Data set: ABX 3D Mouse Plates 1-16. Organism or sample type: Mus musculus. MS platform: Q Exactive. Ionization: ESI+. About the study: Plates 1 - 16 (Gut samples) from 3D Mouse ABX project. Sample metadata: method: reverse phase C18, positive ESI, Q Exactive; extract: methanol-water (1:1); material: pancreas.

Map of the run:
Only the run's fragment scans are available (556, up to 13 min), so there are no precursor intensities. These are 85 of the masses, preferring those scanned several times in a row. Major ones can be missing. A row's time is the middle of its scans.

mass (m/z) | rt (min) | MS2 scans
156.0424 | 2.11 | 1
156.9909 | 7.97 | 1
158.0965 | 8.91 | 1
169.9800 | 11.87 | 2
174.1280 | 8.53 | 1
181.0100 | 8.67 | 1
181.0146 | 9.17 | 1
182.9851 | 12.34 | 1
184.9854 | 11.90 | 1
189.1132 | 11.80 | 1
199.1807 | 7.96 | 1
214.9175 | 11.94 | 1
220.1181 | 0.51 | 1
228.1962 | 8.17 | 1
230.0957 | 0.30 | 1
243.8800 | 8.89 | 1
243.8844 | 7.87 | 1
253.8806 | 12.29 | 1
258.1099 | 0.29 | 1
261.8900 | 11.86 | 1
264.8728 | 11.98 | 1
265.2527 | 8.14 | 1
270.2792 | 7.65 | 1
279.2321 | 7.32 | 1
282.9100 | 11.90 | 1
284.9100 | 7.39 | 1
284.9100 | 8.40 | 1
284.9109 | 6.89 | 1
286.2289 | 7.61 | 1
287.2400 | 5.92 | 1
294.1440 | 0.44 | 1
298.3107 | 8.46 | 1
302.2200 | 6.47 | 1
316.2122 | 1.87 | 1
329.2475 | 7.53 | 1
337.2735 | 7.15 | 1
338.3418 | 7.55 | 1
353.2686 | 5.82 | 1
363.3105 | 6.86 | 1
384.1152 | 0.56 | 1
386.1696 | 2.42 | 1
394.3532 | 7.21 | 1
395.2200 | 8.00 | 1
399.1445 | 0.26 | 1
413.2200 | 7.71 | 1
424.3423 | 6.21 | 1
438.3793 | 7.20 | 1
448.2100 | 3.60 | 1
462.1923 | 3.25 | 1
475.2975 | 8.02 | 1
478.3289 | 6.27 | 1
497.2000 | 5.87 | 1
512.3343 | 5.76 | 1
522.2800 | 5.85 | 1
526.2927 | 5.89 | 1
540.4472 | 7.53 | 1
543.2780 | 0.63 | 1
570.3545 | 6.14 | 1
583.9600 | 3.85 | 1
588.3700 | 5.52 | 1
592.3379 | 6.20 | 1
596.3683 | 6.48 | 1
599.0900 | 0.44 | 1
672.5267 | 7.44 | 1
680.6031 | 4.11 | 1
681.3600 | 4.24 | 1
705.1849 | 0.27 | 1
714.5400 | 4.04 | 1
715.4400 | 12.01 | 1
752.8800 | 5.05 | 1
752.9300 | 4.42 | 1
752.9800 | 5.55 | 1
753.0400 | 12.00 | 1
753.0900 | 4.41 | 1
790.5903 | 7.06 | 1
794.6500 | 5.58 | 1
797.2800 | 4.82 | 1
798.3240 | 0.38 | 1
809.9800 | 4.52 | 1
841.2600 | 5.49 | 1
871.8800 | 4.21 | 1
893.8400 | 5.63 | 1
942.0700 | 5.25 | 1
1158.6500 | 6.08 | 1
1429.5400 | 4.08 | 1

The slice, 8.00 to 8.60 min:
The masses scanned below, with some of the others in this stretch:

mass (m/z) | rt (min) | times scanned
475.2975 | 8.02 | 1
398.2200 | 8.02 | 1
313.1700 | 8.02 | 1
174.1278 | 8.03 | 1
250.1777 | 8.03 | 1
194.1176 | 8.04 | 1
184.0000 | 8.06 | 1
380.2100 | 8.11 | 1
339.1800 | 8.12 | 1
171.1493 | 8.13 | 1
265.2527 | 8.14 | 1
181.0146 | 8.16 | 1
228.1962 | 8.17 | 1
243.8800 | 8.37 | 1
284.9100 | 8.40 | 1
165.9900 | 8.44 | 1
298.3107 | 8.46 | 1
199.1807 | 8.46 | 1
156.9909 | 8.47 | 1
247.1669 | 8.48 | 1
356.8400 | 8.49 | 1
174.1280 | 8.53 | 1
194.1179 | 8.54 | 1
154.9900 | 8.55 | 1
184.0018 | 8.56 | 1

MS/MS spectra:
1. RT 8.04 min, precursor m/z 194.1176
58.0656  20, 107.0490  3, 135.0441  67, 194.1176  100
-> Tentatively (4-carboxyphenyl)methyl-trimethylazanium, C[N+](C)(C)Cc1ccc(C(=O)O)cc1 (C11H16NO2, [M]+).
Chance of each structure for C11H16NO2 [M]+:
(4-carboxyphenyl)methyl-trimethylazanium, C[N+](C)(C)Cc1ccc(C(=O)O)cc1 0.58
(3-carboxyphenyl)methyl-trimethylazanium, C[N+](C)(C)Cc1cccc(C(=O)O)c1 0.06
not listed 0.36
Peak formulas, by exact mass:
194.1176: C11H16NO2+ (precursor)
135.0441: C8H7O2+ loss of C3H9N
107.0490: C7H7O+ loss of C4H9NO
58.0656: C3H8N+

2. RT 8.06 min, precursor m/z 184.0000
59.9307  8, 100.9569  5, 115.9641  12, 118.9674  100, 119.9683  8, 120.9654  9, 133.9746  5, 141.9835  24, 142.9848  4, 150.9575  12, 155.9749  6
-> Likely inorganic or metal-containing ion.

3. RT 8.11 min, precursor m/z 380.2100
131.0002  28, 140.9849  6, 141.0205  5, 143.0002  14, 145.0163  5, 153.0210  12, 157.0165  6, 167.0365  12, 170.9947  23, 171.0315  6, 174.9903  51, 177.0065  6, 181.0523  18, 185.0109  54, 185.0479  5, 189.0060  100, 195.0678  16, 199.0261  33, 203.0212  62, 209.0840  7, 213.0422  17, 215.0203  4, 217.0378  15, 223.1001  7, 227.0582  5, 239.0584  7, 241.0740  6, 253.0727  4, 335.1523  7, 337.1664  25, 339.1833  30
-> Likely metal adduct ion.

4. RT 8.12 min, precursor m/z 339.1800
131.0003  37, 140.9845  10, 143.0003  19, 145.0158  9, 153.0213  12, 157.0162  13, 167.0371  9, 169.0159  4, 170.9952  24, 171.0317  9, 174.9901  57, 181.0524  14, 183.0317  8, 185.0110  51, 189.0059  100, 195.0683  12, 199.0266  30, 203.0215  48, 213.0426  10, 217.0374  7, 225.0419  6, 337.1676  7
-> Likely metal adduct ion.

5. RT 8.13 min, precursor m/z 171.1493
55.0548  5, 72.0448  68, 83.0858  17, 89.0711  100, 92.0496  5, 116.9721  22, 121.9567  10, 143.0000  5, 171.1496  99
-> Tentatively 3-Cyclohexyl-1,1-dimethylurea, CN(C)C(=O)NC1CCCCC1 (C9H18N2O, [M+H]+).
Chance of each structure for C9H18N2O [M+H]+:
3-Cyclohexyl-1,1-dimethylurea, CN(C)C(=O)NC1CCCCC1 0.57
not listed 0.43
Peak formulas, by exact mass:
171.1496: C9H19N2O+ (precursor)
92.0496: C6H6N+
89.0711: C3H9N2O+ loss of C6H10
83.0858: C6H11+ loss of C3H8N2O
72.0448: C3H6NO+ loss of C6H13N
55.0548: C4H7+

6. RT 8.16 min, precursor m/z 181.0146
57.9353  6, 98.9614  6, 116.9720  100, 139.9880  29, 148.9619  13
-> Likely inorganic or metal-containing ion.

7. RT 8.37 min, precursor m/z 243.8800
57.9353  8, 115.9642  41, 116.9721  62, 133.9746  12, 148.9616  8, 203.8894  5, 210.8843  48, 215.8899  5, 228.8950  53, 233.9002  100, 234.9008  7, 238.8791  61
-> Likely inorganic or metal-containing ion.

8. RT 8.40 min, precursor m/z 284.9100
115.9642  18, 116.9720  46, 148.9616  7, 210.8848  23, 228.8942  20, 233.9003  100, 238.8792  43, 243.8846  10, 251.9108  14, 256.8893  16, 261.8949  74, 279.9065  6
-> Likely inorganic or metal-containing ion.

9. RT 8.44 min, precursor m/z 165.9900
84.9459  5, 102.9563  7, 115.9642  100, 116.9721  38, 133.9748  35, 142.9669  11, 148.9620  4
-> Likely inorganic or metal-containing ion.

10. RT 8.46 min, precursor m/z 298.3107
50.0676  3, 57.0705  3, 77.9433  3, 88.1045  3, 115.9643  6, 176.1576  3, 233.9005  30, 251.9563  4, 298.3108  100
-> Tentative composition C19H40NO+.

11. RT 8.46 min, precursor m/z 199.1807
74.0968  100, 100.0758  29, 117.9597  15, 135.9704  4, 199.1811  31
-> Likely formula C11H22N2O ([M+H]+, ion C11H23N2O+). Class: Organic carbonic acids and derivatives.
Chance of each structure for C11H22N2O [M+H]+:
3-cyclohexyl-1,1-diethylurea, CCN(CC)C(=O)NC1CCCCC1 0.49
not listed 0.51
Peak formulas, by exact mass:
199.1811: C11H23N2O+ (precursor)
100.0758: C5H10NO+ loss of C6H13N
74.0968: C4H12N+

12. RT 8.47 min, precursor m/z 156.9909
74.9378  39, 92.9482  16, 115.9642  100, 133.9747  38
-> Likely inorganic or metal-containing ion.

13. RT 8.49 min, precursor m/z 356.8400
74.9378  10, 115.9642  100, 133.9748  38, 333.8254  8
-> Likely inorganic or metal-containing ion.

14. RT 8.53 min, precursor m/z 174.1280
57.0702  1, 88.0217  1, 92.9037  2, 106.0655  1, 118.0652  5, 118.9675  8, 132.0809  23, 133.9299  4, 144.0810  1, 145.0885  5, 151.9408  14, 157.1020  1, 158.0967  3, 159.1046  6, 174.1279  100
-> [M+H]+ of C12H15N, probably 2,2,4-Trimethyl-1,2-dihydroquinoline, CC1=CC(C)(C)Nc2ccccc21.
Chance of each structure for C12H15N [M+H]+:
2,2,4-Trimethyl-1,2-dihydroquinoline, CC1=CC(C)(C)Nc2ccccc21 0.79
not listed 0.21
Peak formulas, by exact mass:
174.1279: C12H16N+ (precursor)
159.1046: C11H13N+•
158.0967: C11H12N+ loss of CH4
157.1020: C12H13+ loss of NH3
145.0885: C10H11N+•
144.0810: C10H10N+ loss of C2H6
132.0809: C9H10N+ loss of C3H6
118.0652: C8H8N+ loss of C4H8
106.0655: C7H8N+ loss of C5H8
57.0702: C4H9+

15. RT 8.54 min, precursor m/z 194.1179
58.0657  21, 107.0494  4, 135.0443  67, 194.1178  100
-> Tentatively (4-carboxyphenyl)methyl-trimethylazanium, C[N+](C)(C)Cc1ccc(C(=O)O)cc1 (C11H16NO2, [M]+).
Chance of each structure for C11H16NO2 [M]+:
(4-carboxyphenyl)methyl-trimethylazanium, C[N+](C)(C)Cc1ccc(C(=O)O)cc1 0.58
(3-carboxyphenyl)methyl-trimethylazanium, C[N+](C)(C)Cc1cccc(C(=O)O)c1 0.06
not listed 0.36
Peak formulas, by exact mass:
194.1178: C11H16NO2+ (precursor)
135.0443: C8H7O2+ loss of C3H9N
107.0494: C7H7O+ loss of C4H9NO
58.0657: C3H8N+

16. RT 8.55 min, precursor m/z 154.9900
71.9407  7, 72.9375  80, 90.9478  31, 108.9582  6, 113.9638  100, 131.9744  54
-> Likely inorganic or metal-containing ion.

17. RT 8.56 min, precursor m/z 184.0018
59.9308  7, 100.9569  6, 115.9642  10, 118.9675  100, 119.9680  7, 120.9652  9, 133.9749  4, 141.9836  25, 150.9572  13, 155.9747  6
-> Likely inorganic or metal-containing ion.

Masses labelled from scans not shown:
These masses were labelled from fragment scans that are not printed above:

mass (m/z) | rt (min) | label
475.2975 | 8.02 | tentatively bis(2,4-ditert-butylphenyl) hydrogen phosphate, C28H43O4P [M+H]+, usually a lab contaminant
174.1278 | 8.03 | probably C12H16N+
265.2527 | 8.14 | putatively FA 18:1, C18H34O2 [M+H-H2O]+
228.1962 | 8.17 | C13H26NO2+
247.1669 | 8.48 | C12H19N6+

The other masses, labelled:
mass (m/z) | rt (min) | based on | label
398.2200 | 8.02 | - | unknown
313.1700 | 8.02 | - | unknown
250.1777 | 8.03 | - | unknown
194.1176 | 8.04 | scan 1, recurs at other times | tentatively (4-carboxyphenyl)methyl-trimethylazanium, C11H16NO2 [M]+, usually a lab contaminant (perhaps background, or a peak's tail)
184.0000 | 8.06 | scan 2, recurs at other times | probably an inorganic or metal-containing ion (perhaps background, or a peak's tail)
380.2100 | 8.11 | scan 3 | probably a metal adduct ion
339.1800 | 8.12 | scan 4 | probably a metal adduct ion
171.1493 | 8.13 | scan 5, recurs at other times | tentatively 3-Cyclohexyl-1,1-dimethylurea, C9H18N2O [M+H]+ (perhaps background, or a peak's tail)
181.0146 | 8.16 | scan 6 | probably an inorganic or metal-containing ion
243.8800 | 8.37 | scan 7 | probably an inorganic or metal-containing ion
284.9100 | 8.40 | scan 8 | probably an inorganic or metal-containing ion
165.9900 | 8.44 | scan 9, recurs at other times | probably an inorganic or metal-containing ion (perhaps background, or a peak's tail)
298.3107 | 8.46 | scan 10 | tentatively C19H40NO+
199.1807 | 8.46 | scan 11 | probably C11H22N2O [M+H]+
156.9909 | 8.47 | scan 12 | probably an inorganic or metal-containing ion
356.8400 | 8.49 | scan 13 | probably an inorganic or metal-containing ion
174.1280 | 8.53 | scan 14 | likely 2,2,4-Trimethyl-1,2-dihydroquinoline, C12H15N [M+H]+, usually a lab contaminant
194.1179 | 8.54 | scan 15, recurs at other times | tentatively (4-carboxyphenyl)methyl-trimethylazanium, C11H16NO2 [M]+, usually a lab contaminant (perhaps background, or a peak's tail)
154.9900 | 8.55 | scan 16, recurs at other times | probably an inorganic or metal-containing ion (perhaps background, or a peak's tail)
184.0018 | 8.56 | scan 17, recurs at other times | probably an inorganic or metal-containing ion (perhaps background, or a peak's tail)